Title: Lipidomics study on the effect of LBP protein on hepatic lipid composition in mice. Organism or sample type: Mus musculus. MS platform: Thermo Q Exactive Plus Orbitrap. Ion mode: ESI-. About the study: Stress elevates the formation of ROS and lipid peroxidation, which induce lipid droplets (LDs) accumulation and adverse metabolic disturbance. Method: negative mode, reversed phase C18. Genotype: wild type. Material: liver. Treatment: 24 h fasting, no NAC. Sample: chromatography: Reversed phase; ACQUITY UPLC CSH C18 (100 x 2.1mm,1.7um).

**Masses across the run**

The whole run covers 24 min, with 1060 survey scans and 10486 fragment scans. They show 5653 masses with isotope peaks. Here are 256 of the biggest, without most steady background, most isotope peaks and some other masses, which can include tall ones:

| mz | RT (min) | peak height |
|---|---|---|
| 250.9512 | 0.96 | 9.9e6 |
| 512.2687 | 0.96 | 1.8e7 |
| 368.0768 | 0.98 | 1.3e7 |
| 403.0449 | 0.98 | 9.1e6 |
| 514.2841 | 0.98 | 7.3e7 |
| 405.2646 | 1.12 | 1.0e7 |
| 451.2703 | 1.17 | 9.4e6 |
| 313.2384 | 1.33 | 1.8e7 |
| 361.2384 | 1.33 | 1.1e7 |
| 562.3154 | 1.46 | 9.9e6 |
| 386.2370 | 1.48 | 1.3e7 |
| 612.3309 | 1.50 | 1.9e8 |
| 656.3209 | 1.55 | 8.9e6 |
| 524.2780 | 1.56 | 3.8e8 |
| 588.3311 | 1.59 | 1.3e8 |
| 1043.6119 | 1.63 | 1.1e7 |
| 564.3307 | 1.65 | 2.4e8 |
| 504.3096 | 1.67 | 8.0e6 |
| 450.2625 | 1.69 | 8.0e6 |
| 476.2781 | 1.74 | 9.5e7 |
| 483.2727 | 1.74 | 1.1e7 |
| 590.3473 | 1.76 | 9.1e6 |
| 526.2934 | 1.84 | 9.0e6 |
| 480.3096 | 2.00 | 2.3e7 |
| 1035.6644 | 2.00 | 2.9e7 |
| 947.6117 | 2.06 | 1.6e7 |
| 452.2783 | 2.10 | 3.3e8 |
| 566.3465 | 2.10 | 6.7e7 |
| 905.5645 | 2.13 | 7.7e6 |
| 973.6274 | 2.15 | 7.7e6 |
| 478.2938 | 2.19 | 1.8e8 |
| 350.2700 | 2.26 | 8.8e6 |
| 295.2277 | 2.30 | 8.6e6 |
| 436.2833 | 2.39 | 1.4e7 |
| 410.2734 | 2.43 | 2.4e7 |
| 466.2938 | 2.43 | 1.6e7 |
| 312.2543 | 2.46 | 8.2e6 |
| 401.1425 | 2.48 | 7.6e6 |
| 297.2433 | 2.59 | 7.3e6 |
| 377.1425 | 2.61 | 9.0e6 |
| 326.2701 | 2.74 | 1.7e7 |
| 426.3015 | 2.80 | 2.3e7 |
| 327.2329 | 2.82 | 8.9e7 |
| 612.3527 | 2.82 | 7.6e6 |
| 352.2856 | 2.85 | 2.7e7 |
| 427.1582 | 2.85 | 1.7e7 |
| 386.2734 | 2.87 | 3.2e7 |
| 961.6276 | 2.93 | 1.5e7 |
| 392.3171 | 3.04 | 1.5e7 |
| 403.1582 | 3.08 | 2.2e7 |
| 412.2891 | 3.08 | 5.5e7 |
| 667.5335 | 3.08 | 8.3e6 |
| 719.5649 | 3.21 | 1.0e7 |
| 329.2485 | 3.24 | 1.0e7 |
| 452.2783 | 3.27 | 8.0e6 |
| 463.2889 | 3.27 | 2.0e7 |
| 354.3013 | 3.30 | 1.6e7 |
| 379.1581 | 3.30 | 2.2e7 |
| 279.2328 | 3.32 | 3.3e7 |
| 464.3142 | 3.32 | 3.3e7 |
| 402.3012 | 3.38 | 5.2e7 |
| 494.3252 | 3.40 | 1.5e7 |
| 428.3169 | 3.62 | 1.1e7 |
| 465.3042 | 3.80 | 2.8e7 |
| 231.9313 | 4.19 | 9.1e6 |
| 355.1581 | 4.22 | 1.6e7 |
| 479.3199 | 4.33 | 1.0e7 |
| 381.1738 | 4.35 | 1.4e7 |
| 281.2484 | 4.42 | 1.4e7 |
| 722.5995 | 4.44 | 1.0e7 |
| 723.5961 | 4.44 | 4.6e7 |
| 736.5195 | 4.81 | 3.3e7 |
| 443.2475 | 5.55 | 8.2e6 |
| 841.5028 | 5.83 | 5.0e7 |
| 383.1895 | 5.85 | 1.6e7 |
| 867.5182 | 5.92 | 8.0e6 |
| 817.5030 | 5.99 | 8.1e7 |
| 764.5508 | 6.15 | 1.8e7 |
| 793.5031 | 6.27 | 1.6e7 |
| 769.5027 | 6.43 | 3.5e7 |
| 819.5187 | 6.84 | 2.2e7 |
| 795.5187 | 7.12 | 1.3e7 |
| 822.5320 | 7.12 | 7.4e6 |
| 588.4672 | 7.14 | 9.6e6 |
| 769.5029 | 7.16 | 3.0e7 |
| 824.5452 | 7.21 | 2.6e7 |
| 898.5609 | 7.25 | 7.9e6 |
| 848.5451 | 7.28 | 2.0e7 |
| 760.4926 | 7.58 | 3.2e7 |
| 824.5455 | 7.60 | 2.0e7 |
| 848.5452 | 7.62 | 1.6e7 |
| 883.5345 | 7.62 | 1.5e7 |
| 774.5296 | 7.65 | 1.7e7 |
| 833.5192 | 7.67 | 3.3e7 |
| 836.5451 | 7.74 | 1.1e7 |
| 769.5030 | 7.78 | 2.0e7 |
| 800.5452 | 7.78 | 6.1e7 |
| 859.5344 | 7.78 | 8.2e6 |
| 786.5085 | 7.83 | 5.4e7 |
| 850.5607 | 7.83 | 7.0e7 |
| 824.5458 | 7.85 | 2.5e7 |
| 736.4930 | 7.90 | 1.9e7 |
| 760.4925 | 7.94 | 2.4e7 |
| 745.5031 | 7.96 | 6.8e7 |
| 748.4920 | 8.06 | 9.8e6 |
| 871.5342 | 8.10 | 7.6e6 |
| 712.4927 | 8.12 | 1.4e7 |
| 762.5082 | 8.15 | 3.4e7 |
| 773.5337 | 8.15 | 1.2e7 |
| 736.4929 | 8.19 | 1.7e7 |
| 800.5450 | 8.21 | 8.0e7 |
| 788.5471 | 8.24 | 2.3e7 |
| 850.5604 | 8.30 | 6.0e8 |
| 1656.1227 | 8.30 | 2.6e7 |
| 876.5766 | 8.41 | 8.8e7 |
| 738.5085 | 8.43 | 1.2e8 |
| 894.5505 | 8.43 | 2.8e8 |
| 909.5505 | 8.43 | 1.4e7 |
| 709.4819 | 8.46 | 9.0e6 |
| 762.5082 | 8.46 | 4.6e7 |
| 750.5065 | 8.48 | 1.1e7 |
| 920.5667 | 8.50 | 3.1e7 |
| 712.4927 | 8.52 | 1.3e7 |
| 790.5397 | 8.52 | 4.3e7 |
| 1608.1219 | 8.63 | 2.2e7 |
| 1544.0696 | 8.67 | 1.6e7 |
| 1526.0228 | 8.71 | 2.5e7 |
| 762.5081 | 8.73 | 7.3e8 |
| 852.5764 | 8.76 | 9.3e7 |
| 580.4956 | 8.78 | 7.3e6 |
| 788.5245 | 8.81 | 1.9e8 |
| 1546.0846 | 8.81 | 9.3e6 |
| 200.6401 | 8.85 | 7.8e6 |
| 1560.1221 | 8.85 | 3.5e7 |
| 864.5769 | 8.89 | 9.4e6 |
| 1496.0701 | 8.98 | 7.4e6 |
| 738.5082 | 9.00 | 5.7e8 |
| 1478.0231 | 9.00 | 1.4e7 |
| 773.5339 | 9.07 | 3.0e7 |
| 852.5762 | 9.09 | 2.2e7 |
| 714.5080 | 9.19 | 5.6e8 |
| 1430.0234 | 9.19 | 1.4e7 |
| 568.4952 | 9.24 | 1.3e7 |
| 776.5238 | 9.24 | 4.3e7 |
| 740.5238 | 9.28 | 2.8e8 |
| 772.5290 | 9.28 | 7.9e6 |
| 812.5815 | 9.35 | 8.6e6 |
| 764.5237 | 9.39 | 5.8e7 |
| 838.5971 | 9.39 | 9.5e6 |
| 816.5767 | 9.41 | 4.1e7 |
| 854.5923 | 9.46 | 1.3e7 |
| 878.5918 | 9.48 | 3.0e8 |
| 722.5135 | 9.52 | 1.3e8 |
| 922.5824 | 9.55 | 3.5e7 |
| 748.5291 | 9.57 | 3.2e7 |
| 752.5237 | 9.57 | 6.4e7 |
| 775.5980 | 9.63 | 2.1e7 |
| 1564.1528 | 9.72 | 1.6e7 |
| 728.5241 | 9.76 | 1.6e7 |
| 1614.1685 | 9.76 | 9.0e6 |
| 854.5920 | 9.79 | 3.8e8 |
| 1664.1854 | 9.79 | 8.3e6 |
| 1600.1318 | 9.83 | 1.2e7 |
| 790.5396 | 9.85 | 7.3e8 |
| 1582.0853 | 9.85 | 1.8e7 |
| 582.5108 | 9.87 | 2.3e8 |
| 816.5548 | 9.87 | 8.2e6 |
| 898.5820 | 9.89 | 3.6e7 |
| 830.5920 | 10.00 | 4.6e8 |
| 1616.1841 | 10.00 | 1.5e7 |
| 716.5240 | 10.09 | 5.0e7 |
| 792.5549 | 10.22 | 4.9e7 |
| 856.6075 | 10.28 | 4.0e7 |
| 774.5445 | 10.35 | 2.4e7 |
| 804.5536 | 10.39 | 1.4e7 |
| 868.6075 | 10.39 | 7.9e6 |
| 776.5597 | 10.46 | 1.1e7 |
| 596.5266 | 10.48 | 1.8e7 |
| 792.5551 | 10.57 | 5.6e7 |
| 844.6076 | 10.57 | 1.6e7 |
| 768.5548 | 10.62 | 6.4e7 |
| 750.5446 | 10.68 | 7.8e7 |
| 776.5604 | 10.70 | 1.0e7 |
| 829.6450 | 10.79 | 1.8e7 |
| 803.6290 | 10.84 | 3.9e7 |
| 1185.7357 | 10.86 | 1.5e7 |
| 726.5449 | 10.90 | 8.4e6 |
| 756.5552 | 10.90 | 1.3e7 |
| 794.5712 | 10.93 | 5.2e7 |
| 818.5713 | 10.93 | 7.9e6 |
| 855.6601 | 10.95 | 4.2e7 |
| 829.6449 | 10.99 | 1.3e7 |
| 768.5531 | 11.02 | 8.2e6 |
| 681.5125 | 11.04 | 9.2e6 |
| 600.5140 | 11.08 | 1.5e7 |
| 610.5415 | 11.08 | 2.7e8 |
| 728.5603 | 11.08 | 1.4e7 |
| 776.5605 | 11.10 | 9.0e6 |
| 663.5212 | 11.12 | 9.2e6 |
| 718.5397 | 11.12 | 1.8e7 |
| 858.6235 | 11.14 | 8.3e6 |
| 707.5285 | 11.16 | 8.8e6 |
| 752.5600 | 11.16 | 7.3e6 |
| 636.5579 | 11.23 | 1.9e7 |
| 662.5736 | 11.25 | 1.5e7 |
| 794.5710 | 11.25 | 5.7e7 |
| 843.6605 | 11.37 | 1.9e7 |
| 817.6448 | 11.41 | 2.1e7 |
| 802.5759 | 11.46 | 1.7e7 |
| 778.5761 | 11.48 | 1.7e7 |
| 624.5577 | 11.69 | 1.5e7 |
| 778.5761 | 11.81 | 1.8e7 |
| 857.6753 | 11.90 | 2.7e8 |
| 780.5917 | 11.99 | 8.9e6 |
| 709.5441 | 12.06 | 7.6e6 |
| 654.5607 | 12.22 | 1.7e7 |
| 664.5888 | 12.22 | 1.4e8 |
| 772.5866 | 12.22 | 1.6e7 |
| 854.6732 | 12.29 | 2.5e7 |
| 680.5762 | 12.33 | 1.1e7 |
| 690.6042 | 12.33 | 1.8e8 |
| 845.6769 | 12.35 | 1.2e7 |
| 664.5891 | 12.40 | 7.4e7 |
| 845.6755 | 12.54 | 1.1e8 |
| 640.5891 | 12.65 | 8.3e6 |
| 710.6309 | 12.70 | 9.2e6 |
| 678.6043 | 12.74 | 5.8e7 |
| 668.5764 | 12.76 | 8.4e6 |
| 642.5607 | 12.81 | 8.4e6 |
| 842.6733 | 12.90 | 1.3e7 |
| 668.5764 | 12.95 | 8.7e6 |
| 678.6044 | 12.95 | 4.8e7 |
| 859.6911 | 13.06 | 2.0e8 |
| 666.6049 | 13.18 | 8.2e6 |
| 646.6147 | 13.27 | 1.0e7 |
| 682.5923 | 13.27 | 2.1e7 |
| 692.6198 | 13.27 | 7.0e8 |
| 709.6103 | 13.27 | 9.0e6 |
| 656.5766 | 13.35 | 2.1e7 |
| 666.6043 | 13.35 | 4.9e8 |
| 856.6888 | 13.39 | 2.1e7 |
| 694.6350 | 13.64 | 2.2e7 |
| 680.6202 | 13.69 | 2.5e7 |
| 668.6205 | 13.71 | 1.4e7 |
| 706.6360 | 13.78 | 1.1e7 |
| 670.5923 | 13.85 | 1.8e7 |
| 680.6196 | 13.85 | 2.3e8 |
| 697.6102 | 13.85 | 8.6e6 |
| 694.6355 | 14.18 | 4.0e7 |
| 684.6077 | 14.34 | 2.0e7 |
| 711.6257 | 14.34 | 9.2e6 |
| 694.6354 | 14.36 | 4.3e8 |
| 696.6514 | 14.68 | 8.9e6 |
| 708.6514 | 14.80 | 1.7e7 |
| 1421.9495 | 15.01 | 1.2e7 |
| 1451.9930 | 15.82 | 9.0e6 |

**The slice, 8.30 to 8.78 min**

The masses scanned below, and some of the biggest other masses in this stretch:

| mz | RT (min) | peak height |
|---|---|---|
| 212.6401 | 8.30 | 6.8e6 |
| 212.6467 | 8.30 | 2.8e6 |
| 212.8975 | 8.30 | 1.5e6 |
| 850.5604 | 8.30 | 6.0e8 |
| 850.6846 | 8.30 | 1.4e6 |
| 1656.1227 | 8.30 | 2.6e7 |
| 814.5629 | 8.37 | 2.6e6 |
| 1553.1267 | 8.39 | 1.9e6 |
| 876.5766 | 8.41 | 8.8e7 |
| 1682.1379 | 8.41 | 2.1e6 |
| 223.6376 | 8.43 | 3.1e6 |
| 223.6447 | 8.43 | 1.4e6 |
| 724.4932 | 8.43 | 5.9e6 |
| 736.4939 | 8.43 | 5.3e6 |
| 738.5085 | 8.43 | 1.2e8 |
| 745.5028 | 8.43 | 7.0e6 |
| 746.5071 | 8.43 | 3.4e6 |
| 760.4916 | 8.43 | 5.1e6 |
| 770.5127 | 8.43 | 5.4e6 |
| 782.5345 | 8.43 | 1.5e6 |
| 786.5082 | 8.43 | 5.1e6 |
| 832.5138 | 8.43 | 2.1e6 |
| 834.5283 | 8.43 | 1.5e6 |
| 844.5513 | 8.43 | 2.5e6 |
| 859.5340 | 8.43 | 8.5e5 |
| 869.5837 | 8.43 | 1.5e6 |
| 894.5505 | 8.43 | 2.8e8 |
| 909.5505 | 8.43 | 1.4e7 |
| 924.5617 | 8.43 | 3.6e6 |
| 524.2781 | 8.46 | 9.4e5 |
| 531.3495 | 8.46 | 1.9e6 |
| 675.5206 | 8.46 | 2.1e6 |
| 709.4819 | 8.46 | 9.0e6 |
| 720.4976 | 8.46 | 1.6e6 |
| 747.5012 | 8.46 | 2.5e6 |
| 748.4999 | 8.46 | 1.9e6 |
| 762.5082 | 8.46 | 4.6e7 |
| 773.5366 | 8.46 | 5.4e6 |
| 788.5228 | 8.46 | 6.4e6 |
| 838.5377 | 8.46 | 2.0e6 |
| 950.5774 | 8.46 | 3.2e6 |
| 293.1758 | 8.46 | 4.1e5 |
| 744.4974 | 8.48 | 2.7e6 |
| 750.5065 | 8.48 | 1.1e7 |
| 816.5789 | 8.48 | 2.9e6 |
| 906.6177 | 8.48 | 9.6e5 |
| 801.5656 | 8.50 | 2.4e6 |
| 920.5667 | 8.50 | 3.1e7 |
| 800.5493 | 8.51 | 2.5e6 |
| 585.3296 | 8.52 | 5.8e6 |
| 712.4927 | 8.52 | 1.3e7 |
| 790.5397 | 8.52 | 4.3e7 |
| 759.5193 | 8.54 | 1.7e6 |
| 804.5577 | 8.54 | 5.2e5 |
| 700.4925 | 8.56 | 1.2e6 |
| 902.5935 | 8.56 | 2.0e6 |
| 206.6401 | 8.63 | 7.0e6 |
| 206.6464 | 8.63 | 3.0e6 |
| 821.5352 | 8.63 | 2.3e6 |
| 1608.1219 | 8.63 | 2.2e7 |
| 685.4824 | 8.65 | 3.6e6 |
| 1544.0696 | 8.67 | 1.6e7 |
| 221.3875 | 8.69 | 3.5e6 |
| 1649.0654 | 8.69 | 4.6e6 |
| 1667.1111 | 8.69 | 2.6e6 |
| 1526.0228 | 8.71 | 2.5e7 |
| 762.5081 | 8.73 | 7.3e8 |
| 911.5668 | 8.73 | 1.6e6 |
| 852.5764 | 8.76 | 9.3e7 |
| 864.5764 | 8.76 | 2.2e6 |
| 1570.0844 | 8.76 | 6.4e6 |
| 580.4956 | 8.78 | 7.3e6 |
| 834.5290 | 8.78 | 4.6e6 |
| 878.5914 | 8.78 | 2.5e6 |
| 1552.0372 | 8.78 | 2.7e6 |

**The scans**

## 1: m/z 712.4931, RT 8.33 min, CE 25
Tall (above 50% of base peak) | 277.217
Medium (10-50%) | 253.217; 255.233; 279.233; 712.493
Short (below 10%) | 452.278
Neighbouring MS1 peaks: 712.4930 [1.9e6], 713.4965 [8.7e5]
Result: Level 3: PE 34:3 | C39H72NO8P | [M-H]-. Only the total of carbons and double bonds is known.
Peak assignments:
  253.217 C16H29O2-
  255.233 C16H31O2-
  277.217 C18H29O2-
  279.233 C18H31O2-
  452.278 C21H43NO7P-
  712.493 C39H71NO8P- (precursor)

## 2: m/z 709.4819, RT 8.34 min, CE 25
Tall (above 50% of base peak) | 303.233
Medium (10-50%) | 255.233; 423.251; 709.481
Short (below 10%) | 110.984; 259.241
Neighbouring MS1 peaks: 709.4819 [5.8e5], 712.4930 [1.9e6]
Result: Likely formula C40H71O8P ([M-H]-, ion C40H70O8P-). Confidence 1.00. Class: Glycerophospholipids.
Structure candidates for C40H71O8P [M-H]-, most likely first:
  CCCCCC=CCC=CCC=CCC=CCCCC(=O)OC(COC(=O)CCCCCCCCCCCCCCC)COP(=O)(O)OC (in silico) (0.16)
  CCC=CCC=CCC=CCCCCCCCC(=O)OC(COC(=O)CCCCCCCC=CCCCCCCCC)COP(=O)(O)OC (0.11)
  CCCCCC=CCC=CCC=CCC=CCCCC(=O)OC(COC(=O)CCCCCCCCCCCCCCC)COP(=O)(O)CO (0.04)
  CCCCC=CCCCCCCCC(=O)OCC(COP(=O)(O)OC)OC(=O)CCCCCCCCC=CCC=CCC=CCCCCC (0.04)
  CCC=CCC=CCC=CCC=CCCCCCCC(=O)OC(COC(=O)CCCCCCCCCCCCCC)COP(=O)(O)OCC (0.04)
  none of these (0.61)
Peak assignments:
  255.233 C16H31O2-
  303.233 C20H31O2-
  423.251 C20H40O7P-
  709.481 C40H70O8P- (precursor)

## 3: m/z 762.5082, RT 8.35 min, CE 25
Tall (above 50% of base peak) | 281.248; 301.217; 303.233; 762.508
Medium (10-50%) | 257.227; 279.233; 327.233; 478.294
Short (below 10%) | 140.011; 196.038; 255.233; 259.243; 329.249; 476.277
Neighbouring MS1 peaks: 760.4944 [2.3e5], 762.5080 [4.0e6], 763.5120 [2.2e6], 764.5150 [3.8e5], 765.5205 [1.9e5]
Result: phosphatidylethanolamine; PE 38:6; C43H74NO8P; [M-H]-.
Peak assignments:
  140.011 C2H7NO4P-
  196.038 C5H11NO5P-
  255.233 C16H31O2-
  257.227 C19H29-
  259.243 C19H31-
  279.233 C18H31O2-
  281.248 C18H33O2-
  301.217 C20H29O2-
  303.233 C20H31O2-
  327.233 C22H31O2-
  329.249 C22H33O2-
  476.277 C23H43NO7P-
  478.294 C23H45NO7P-
  762.508 C43H73NO8P- (precursor)

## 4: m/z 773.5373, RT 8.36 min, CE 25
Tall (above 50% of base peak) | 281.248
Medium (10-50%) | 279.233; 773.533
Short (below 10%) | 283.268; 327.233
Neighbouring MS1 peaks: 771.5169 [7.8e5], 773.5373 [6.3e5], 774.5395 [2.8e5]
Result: [M-H]- of PG 18:1_18:1, C42H79O10P (rule-based lipid annotation).
Peak assignments:
  279.233 C18H31O2-
  281.248 C18H33O2-
  327.233 C22H31O2-
  773.533 C42H78O10P- (precursor)

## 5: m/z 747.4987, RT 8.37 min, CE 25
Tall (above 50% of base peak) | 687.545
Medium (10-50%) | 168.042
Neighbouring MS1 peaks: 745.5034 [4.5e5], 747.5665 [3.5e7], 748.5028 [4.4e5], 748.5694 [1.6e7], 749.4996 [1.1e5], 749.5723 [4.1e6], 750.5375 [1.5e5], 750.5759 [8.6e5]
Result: Composition C43H72O8P-; not identified further. This scan alone may not settle the call. Much of the strong signal is not assigned to this ion. The spectrum may be mixed.

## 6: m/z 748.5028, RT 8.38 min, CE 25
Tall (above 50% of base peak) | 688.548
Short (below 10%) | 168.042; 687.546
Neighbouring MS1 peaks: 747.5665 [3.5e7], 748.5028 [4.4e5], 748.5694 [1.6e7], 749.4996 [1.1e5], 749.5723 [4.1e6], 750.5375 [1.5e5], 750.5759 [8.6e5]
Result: Tentative composition C43H72O8P-. What was isolated is the M+1 isotope of that ion. The spectrum may be mixed.

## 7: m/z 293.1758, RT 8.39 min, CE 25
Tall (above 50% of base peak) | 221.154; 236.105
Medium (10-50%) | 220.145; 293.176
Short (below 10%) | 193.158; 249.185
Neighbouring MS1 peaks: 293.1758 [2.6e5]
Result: Likely formula C17H26O4 ([M-H]-, ion C17H25O4-). Confidence 0.97.
Structure candidates for C17H26O4 [M-H]-, most likely first:
  CC(C)(C)C1=CC(O)(CCC(=O)O)C=C(C(C)(C)C)C1=O (0.36)
  CCOC(=O)C1=CC(O)(C(C)(C)C)C(=O)C(C(C)(C)C)=C1 (0.04)
  (3,5-ditert-butyl-4-hydroxyphenyl) 3-hydroxypropanoate, CC(C)(C)c1cc(OC(=O)CCO)cc(C(C)(C)C)c1O (0.04)
  none of these (0.56)
Peak assignments:
  221.154 C14H21O2- (loss of C3H4O2)
  236.105 C13H16O4-•
  249.185 C16H25O2- (loss of CO2)
  293.176 C17H25O4- (precursor)

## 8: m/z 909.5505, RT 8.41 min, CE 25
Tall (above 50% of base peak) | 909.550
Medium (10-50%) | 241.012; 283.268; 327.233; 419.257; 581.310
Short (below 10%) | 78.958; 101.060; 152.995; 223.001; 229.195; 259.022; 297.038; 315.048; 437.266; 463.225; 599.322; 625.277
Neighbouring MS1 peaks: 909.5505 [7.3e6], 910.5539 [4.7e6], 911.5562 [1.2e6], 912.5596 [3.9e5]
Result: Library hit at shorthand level: PI 40:6 | C49H83O13P | [M-H]-. Compound class: phosphatidylinositol.
Peak assignments:
  152.995 C3H6O5P-
  223.001 C6H8O7P-
  241.012 C6H10O8P-
  259.022 C6H12O9P-
  297.038 C9H14O9P-
  315.048 C9H16O10P-
  327.233 C22H31O2-
  419.257 C21H40O6P-
  437.266 C21H42O7P-
  463.225 C25H36O6P-
  581.310 C27H50O11P-
  625.277 C31H46O11P-
  909.550 C49H82O13P- (precursor)

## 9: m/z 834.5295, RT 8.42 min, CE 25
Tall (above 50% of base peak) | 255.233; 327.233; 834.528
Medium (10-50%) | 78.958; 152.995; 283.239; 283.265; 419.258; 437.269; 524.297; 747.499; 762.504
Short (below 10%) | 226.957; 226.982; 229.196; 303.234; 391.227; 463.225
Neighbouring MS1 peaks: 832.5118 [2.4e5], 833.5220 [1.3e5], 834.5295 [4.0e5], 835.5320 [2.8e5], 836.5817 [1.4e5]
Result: Fragments are those of a phosphatidylserine. Mass fits PS 18:0_22:6, C46H78NO10P, as [M-H]-. Double-bond positions are not determined.
Peak assignments:
  152.995 C3H6O5P-
  229.196 C17H25-
  255.233 C16H31O2-
  283.265 C18H35O2-
  327.233 C22H31O2-
  391.227 C26H31O3-
  419.258 C28H35O3-
  437.269 C28H37O4-
  463.225 C25H36O6P-
  834.528 C46H77NO10P- (precursor)

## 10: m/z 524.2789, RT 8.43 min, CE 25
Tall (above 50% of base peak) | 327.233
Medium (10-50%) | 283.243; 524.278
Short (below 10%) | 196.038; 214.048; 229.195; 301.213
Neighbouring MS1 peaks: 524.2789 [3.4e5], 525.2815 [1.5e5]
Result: Level 3: LPE 22:6 | C27H44NO7P | [M-H]-.
Peak assignments:
  196.038 C5H11NO5P-
  214.048 C5H13NO6P-
  229.195 C17H25-
  283.243 C21H31-
  327.233 C22H31O2- (loss of C5H12NO5P)
  524.278 C27H43NO7P- (precursor)

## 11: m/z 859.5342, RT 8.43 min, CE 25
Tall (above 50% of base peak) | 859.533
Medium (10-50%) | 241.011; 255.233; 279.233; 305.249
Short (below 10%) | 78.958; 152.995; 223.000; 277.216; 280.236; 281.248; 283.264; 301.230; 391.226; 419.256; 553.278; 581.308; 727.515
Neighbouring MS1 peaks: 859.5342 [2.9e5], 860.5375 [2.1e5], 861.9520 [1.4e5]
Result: [M-H]- of PI 36:3, C45H81O13P (rule-based lipid annotation). Only the total of carbons and double bonds is known.
Peak assignments:
  152.995 C3H6O5P-
  223.000 C6H8O7P-
  241.011 C6H10O8P-
  255.233 C16H31O2-
  277.216 C18H29O2-
  279.233 C18H31O2-
  281.248 C18H33O2-
  283.264 C18H35O2-
  305.249 C20H33O2-
  391.226 C19H36O6P-
  419.256 C21H40O6P-
  553.278 C25H46O11P-
  581.308 C27H50O11P-
  859.533 C45H80O13P- (precursor)

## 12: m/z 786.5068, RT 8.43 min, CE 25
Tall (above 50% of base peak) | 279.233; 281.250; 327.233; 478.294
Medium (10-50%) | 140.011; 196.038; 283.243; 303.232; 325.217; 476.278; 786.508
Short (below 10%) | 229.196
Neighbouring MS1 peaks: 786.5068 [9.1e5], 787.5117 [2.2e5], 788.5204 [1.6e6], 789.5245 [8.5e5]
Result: Level 3: PE 18:2_22:6 | C45H74NO8P | [M-H]-. Double-bond positions are not determined.
Peak assignments:
  140.011 C2H7NO4P-
  196.038 C5H11NO5P-
  229.196 C17H25-
  279.233 C18H31O2-
  283.243 C21H31-
  303.232 C20H31O2-
  325.217 C22H29O2-
  327.233 C22H31O2-
  476.278 C23H43NO7P-
  478.294 C23H45NO7P-
  786.508 C45H73NO8P- (precursor)

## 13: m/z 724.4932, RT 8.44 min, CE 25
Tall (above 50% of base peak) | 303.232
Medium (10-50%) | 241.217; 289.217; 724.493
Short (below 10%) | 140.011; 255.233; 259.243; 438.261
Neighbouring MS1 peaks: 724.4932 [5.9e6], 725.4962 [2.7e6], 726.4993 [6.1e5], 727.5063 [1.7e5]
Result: The fragments point to phosphatidylethanolamine: PE 15:0_20:4, C40H72NO8P, [M-H]-.
Peak assignments:
  140.011 C2H7NO4P-
  241.217 C15H29O2-
  255.233 C16H31O2-
  259.243 C19H31-
  289.217 C19H29O2-
  303.232 C20H31O2-
  438.261 C20H41NO7P-
  724.493 C40H71NO8P- (precursor)

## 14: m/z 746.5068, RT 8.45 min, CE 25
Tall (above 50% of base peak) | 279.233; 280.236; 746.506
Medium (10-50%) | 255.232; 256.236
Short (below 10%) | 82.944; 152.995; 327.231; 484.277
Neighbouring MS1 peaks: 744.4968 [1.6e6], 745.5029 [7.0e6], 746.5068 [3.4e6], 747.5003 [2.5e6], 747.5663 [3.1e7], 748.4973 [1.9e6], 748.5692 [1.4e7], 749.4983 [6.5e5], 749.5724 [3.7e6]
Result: Tentative composition C40H74O10P-.

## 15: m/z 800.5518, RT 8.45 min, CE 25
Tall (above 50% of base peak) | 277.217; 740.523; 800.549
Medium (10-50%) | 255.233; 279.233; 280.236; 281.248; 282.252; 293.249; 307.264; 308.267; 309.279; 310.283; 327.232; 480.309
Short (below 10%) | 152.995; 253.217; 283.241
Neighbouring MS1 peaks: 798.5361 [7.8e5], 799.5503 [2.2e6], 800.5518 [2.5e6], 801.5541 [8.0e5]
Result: Tentative composition C44H80O10P-.

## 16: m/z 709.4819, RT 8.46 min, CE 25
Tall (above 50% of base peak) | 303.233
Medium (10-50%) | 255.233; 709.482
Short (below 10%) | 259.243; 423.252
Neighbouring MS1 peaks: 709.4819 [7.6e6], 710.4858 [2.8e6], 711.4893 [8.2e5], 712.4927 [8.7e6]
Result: Likely formula C40H71O8P ([M-H]-, ion C40H70O8P-). Confidence 1.00. Class: Glycerophospholipids.
Structure candidates for C40H71O8P [M-H]-, most likely first:
  CCCCCC=CCC=CCC=CCC=CCCCC(=O)OC(COC(=O)CCCCCCCCCCCCCCC)COP(=O)(O)OC (in silico) (0.16)
  CCC=CCC=CCC=CCCCCCCCC(=O)OC(COC(=O)CCCCCCCC=CCCCCCCCC)COP(=O)(O)OC (0.11)
  CCCCCC=CCC=CCC=CCC=CCCCC(=O)OC(COC(=O)CCCCCCCCCCCCCCC)COP(=O)(O)CO (0.04)
  CCCCC=CCCCCCCCC(=O)OCC(COP(=O)(O)OC)OC(=O)CCCCCCCCC=CCC=CCC=CCCCCC (0.04)
  CCC=CCC=CCC=CCC=CCCCCCCC(=O)OC(COC(=O)CCCCCCCCCCCCCC)COP(=O)(O)OCC (0.04)
  none of these (0.61)
Peak assignments:
  255.233 C16H31O2-
  259.243 C19H31-
  303.233 C20H31O2-
  423.252 C20H40O7P-
  709.482 C40H70O8P- (precursor)

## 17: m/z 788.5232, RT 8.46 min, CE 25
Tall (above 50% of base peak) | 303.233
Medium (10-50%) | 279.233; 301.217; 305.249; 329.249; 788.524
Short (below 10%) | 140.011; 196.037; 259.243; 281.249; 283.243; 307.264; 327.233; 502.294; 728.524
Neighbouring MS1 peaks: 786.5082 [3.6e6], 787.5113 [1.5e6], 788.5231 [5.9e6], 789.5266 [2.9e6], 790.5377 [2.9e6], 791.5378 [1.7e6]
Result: [M-H]- of PE 40:7, C45H76NO8P (rule-based lipid annotation).
Peak assignments:
  140.011 C2H7NO4P-
  196.037 C5H11NO5P-
  259.243 C19H31-
  279.233 C18H31O2-
  281.249 C18H33O2-
  283.243 C21H31-
  301.217 C20H29O2-
  303.233 C20H31O2-
  305.249 C20H33O2-
  307.264 C20H35O2-
  327.233 C22H31O2-
  329.249 C22H33O2-
  502.294 C25H45NO7P-
  788.524 C45H75NO8P- (precursor)

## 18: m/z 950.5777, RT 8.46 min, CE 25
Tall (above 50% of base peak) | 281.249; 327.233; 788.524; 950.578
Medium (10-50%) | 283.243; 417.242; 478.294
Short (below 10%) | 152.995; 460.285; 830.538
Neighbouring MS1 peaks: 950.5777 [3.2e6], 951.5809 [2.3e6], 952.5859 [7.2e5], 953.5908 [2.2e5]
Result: Tentatively CCC=CCC=CCC=CCC=CCC=CCC=CCCC(=O)OC(COC(=O)CCCCCCCC=CCCCCCCCC)COP(=O)(O)OCCNCC1(O)OCC(O)C(O)C1O or a related isomer (C51H86NO13P, [M-H]-). Confidence 0.51. Class: Glycerophospholipids.
Structure candidates for C51H86NO13P [M-H]-, most likely first:
  CCC=CCC=CCC=CCC=CCC=CCC=CCCC(=O)OC(COC(=O)CCCCCCCC=CCCCCCCCC)COP(=O)(O)OCCNCC1(O)OCC(O)C(O)C1O (0.24)
  CCC=CCC=CCC=CCC=CCC=CCC=CCCC(=O)OCC(COP(=O)(O)OCCNCC1(O)OCC(O)C(O)C1O)OC(=O)CCCCCCCC=CCCCCCCCC (0.18)
  none of these (0.58)
Peak assignments:
  152.995 C3H6O5P-
  281.249 C18H33O2-
  283.243 C21H31-
  327.233 C22H31O2-
  417.242 C21H38O6P-
  460.285 C30H38NO3-
  478.294 C23H45NO7P-
  788.524 C45H75NO8P- (loss of C6H10O5)
  950.578 C51H85NO13P- (precursor)

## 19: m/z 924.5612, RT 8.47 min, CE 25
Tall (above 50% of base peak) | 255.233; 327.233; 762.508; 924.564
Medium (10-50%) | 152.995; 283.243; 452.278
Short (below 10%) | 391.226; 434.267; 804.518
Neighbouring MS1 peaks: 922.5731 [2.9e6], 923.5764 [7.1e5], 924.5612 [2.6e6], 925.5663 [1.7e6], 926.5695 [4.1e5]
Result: Tentatively CCC=CCC=CCC=CCC=CCC=CCC=CCCC(=O)OC(COC(=O)CCCCCCCCCCCCCCC)COP(=O)(O)OCCNCC1(O)OCC(O)C(O)C1O or a related isomer (C49H84NO13P, [M-H]-). Confidence 0.64.
Peak assignments:
  152.995 C3H6O5P-
  255.233 C16H31O2-
  283.243 C21H31-
  327.233 C22H31O2-
  391.226 C19H36O6P-
  434.267 C21H41NO6P-
  452.278 C21H43NO7P-
  762.508 C43H73NO8P- (loss of C6H10O5)
  804.518 C45H75NO9P- (loss of C4H8O4)
  924.564 C49H83NO13P- (precursor)

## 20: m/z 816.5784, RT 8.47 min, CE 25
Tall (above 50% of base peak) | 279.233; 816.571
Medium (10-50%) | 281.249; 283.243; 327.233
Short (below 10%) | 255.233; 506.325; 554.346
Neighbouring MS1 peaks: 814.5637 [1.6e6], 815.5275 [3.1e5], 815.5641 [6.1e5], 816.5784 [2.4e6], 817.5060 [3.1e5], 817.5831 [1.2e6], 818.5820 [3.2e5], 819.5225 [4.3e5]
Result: No confident formula. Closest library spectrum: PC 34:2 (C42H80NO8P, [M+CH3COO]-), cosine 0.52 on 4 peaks; too weak to name it.

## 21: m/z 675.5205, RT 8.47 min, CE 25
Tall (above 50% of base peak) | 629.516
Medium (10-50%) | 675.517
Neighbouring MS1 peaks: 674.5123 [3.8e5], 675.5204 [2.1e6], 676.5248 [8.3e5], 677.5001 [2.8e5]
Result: Composition C41H71O7-; not identified further. Confidence 0.93.
Peak assignments:
  629.516 C40H69O5- (loss of CH2O2)
  675.517 C41H71O7- (precursor)

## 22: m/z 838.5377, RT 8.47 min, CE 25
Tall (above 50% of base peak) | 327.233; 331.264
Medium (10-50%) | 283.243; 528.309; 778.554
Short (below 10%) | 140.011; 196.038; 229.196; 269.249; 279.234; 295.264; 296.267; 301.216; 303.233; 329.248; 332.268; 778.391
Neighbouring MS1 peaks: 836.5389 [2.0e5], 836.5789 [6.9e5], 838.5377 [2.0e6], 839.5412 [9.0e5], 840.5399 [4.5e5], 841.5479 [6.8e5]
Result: Fragments are those of a phosphatidylethanolamine. Mass fits PE 22:4_22:6, C49H78NO8P, as [M-H]-.
Peak assignments:
  140.011 C2H7NO4P-
  196.038 C5H11NO5P-
  229.196 C17H25-
  269.249 C17H33O2-
  283.243 C21H31-
  295.264 C19H35O2-
  301.216 C20H29O2-
  303.233 C20H31O2-
  327.233 C22H31O2-
  329.248 C22H33O2-
  331.264 C22H35O2-
  528.309 C27H47NO7P-

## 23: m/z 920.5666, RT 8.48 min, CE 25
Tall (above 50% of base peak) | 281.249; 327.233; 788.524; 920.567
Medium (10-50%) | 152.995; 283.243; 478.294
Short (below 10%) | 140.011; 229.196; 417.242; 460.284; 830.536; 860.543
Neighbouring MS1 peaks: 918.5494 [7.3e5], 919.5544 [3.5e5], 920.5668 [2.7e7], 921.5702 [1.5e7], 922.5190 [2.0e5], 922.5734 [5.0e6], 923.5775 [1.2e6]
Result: Tentative composition C50H83NO12P-. Confidence 0.88.
Peak assignments:
  140.011 C2H7NO4P-
  152.995 C3H6O5P-
  229.196 C17H25-
  281.249 C18H33O2-
  283.243 C21H31-
  327.233 C22H31O2-
  417.242 C28H33O3-
  478.294 C23H45NO7P-
  788.524 C45H75NO8P- (loss of C5H8O4)
  830.536 C47H77NO9P- (loss of C3H6O3)
  860.543 C48H79NO10P- (loss of C2H4O2)
  920.567 C50H83NO12P- (precursor)

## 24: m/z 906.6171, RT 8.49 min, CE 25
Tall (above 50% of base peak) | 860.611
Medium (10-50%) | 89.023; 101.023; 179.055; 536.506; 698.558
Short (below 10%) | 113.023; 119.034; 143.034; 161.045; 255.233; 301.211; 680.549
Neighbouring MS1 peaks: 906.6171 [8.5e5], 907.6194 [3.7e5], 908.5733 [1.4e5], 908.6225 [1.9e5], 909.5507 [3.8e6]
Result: Composition C47H88NO15-; not identified further. Confidence 0.97. Class: Sphingolipids.
Peak assignments:
  89.023 C3H5O3-
  101.023 C4H5O3-
  119.034 C4H7O4-
  143.034 C6H7O4-
  161.045 C6H9O5-
  179.055 C6H11O6-
  255.233 C16H31O2-
  698.558 C40H76NO8-
  860.611 C46H86NO13- (loss of CH2O2)

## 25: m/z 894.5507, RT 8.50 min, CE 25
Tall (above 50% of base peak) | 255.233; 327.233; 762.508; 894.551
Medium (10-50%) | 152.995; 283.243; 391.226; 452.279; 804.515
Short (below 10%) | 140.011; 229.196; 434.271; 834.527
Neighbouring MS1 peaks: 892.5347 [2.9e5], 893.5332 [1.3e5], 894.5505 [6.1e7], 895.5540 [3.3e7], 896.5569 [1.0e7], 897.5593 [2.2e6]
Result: Likely formula C48H82NO12P ([M-H]-, ion C48H81NO12P-). Confidence 0.73. Class: Glycerophospholipids.
Peak assignments:
  140.011 C2H7NO4P-
  152.995 C3H6O5P-
  229.196 C17H25-
  255.233 C16H31O2-
  283.243 C21H31-
  327.233 C22H31O2-
  391.226 C26H31O3-
  434.271 C28H36NO3-
  452.279 C28H38NO4-
  762.508 C43H73NO8P- (loss of C5H8O4)
  804.515 C42H77O12P-•
  834.527 C46H77NO10P- (loss of C2H4O2)
  894.551 C48H81NO12P- (precursor)

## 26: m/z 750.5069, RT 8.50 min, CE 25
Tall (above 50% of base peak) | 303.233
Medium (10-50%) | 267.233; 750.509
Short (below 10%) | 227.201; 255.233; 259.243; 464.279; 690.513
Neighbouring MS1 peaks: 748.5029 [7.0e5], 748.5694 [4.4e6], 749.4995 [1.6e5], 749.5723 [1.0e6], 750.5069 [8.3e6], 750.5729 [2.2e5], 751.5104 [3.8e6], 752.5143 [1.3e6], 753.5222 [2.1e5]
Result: Level 3: PE 17:1_20:4 | C42H74NO8P | [M-H]-. Chain lengths come from the fragments; sn-positions and double-bond positions are open.
Peak assignments:
  227.201 C14H27O2-
  255.233 C16H31O2-
  259.243 C19H31-
  267.233 C17H31O2-
  303.233 C20H31O2-
  464.279 C22H43NO7P-
  750.509 C42H73NO8P- (precursor)

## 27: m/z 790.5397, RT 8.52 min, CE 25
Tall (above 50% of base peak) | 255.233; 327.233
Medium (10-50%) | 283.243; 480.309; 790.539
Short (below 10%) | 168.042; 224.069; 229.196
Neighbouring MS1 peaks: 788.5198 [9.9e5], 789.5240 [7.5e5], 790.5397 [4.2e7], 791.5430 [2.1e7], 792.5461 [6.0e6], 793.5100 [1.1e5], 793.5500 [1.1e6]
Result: Composition C45H77NO8P-; not identified further. Confidence 1.00. Class: Glycerophospholipids.
Peak assignments:
  168.042 C4H11NO4P-
  224.069 C7H15NO5P-
  229.196 C17H25-
  255.233 C16H31O2-
  283.243 C21H31-
  327.233 C22H31O2-
  480.309 C23H47NO7P-
  790.539 C45H77NO8P- (precursor)

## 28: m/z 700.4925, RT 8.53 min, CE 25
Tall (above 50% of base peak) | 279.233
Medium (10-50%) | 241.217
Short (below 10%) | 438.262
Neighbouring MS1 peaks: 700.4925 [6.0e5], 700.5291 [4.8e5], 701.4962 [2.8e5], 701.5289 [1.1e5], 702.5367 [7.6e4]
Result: Level 3: PE 15:0_18:2 | C38H72NO8P | [M-H]-. Double-bond positions are not determined.
Peak assignments:
  241.217 C15H29O2-
  279.233 C18H31O2-
  438.262 C20H41NO7P-

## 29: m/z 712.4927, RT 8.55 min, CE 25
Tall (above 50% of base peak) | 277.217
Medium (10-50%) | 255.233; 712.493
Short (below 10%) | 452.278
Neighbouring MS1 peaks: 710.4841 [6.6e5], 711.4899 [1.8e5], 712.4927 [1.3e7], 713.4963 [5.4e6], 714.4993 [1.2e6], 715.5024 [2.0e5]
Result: phosphatidylethanolamine; PE 16:0_18:3; C39H72NO8P; [M-H]-. Chain lengths come from the fragments; sn-positions and double-bond positions are open.
Peak assignments:
  255.233 C16H31O2-
  277.217 C18H29O2-
  452.278 C21H43NO7P-
  712.493 C39H71NO8P- (precursor)

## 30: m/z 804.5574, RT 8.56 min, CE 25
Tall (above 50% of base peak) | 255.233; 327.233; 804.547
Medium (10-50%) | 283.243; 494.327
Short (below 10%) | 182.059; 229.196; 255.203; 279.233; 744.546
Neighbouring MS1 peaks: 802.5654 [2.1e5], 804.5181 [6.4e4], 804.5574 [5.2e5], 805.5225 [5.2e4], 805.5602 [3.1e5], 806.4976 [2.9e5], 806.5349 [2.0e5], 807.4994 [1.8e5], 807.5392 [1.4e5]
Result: Likely the lipid PC 38:6 (C46H80NO8P, [M-H]-). Confidence 0.84.
Peak assignments:
  182.059 C5H13NO4P-
  229.196 C17H25-
  255.233 C16H31O2-
  279.233 C18H31O2-
  283.243 C21H31-
  327.233 C22H31O2-
  494.327 C31H44NO4-
  804.547 C46H79NO8P- (precursor)

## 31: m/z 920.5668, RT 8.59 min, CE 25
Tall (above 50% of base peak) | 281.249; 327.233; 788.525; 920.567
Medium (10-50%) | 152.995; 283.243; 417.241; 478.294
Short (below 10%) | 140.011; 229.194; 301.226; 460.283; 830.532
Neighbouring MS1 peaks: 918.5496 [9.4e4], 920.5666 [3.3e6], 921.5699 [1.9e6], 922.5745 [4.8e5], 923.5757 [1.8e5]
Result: Tentative composition C50H83NO12P-. Confidence 0.88.
Peak assignments:
  140.011 C2H7NO4P-
  152.995 C3H6O5P-
  281.249 C18H33O2-
  283.243 C21H31-
  327.233 C22H31O2-
  417.241 C21H38O6P-
  460.283 C23H43NO6P-
  478.294 C23H45NO7P-
  788.525 C45H75NO8P- (loss of C5H8O4)
  830.532 C47H77NO9P- (loss of C3H6O3)
  920.567 C50H83NO12P- (precursor)

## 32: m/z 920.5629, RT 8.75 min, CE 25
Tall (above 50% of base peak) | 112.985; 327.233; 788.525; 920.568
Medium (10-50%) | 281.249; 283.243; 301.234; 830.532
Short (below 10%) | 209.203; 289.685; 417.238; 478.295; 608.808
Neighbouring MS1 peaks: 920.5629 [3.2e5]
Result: Tentative composition C48H84NNaO12P-. Another ion of the same compound would help confirm this. Confidence 0.82.
Peak assignments:
  112.985 C2H2NaO4-
  281.249 C18H33O2-
  283.243 C21H31-
  327.233 C22H31O2-
  417.238 C19H39NaO6P-
  478.295 C30H40NO4-
  788.525 C45H75NO8P-
  920.568 C48H84NNaO12P- (precursor)

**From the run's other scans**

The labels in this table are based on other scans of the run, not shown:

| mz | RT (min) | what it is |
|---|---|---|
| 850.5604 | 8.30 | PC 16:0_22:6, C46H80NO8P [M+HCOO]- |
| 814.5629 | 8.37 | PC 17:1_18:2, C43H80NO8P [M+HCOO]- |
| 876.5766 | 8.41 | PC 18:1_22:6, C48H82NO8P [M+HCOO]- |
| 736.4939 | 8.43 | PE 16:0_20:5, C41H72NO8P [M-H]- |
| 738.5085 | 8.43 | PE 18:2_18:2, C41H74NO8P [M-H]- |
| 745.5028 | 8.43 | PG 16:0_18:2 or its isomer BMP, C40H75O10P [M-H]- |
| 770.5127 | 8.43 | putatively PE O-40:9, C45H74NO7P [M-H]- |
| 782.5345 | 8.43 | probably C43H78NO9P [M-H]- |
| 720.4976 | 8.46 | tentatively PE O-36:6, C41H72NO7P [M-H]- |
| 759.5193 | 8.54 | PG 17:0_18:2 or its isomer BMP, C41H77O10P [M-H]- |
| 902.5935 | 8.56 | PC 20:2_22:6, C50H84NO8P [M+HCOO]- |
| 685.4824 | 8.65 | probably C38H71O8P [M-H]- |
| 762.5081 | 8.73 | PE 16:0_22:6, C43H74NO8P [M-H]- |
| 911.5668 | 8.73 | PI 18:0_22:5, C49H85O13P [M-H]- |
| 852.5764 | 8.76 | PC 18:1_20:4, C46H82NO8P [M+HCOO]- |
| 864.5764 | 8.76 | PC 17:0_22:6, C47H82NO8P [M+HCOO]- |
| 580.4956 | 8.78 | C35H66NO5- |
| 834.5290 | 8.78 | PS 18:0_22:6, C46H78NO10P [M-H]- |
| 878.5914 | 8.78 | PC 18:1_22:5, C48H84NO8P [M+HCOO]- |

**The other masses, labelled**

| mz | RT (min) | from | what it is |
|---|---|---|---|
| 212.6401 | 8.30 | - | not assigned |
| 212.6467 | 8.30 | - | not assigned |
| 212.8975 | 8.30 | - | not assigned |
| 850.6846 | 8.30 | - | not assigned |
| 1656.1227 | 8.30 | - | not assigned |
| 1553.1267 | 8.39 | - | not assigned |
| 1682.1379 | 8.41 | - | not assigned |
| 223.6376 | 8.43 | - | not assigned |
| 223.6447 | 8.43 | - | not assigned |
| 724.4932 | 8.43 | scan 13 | PE 15:0_20:4, C40H72NO8P [M-H]- |
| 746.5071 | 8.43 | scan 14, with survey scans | probably an isotope peak of 745.5028 |
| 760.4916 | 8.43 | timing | probably [M+Na-2H]- of the molecule that gives 738.5085 (PE 18:2_18:2) |
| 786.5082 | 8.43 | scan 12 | PE 18:2_22:6, C45H74NO8P [M-H]- |
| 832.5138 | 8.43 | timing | probably [M+HCOO]- of the molecule that gives 786.5082 (PE 18:2_22:6) |
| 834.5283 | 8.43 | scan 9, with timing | PS 18:0_22:6, C46H78NO10P [M-H]-, though it may just be [M+HCOO]- of the molecule that gives 788.5228 (PE 40:7) |
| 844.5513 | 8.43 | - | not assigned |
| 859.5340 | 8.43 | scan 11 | PI 36:3, C45H81O13P [M-H]- |
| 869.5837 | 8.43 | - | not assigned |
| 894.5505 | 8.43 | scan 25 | probably C48H82NO12P [M-H]- |
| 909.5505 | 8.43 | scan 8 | putatively PI 40:6, C49H83O13P [M-H]- |
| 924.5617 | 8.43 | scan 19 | tentatively CCC=CCC=CCC=CCC=CCC=CCC=CCCC(=O)OC(COC(=O)CCCCCCCCCCCCCCC)COP(=O)(O)OCCNCC1(O)OCC(O)C(O)C1O or an isomer, C49H84NO13P [M-H]- |
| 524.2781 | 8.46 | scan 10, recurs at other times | LPE 22:6, C27H44NO7P [M-H]- (perhaps background, or a peak's tail) |
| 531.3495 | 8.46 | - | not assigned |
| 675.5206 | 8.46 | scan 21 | C41H71O7- |
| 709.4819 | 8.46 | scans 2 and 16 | probably C40H71O8P [M-H]- |
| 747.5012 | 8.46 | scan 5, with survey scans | probably an isotope peak of 745.5028, and not the ion that its scan alone suggests |
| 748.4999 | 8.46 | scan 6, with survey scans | probably an isotope peak of 745.5028 |
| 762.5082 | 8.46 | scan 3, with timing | PE 38:6, C43H74NO8P [M-H]-, though it may just be an in-source fragment of the molecule that gives 894.5505 (C48H82NO12P) |
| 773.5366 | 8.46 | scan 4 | PG 18:1_18:1 or its isomer BMP, C42H79O10P [M-H]- |
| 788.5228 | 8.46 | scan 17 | PE 40:7, C45H76NO8P [M-H]- |
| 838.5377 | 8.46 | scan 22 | PE 22:4_22:6, C49H78NO8P [M-H]- |
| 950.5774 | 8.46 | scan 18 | tentatively CCC=CCC=CCC=CCC=CCC=CCC=CCCC(=O)OC(COC(=O)CCCCCCCC=CCCCCCCCC)COP(=O)(O)OCCNCC1(O)OCC(O)C(O)C1O or an isomer, C51H86NO13P [M-H]- |
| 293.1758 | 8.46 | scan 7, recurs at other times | probably C17H26O4 [M-H]- (perhaps background, or a peak's tail) |
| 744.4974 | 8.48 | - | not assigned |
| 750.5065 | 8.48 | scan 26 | PE 17:1_20:4, C42H74NO8P [M-H]- |
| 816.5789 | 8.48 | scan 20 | not assigned |
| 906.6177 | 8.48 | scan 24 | C47H88NO15- |
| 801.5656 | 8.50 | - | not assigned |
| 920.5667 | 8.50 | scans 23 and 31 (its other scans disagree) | tentatively C50H83NO12P- |
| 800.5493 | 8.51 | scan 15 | perhaps an isotope peak of C44H80O10P- |
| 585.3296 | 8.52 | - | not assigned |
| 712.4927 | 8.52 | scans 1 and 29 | PE 34:3, C39H72NO8P [M-H]- |
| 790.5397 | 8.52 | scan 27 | C45H77NO8P- |
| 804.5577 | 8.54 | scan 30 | likely PC 38:6, C46H80NO8P [M-H]- |
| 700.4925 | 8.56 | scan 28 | PE 15:0_18:2, C38H72NO8P [M-H]- |
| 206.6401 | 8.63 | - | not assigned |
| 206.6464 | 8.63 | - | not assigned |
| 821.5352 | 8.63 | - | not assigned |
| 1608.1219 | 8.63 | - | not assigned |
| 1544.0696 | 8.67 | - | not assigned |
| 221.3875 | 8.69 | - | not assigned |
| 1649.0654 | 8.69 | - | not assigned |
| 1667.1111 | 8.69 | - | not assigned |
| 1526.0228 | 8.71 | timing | probably [2M-H]- of the molecule that gives 762.5081 (PE 16:0_22:6) |
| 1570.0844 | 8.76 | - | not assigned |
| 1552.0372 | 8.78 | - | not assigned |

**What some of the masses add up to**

- At 8.43 min, 2 masses probably come from one molecule, PE 18:2_22:6 (C45H74NO8P): 786.5082 [M-H]- and 832.5138 [M+HCOO]-.
- At 8.43 min, 2 masses probably come from one molecule, PE 18:2_18:2 (C41H74NO8P): 738.5085 [M-H]- and 760.4916 [M+Na-2H]-.
- At 8.73 min, 2 masses probably come from one molecule, PE 16:0_22:6 (C43H74NO8P): 762.5081 [M-H]- and 1526.0228 [2M-H]-.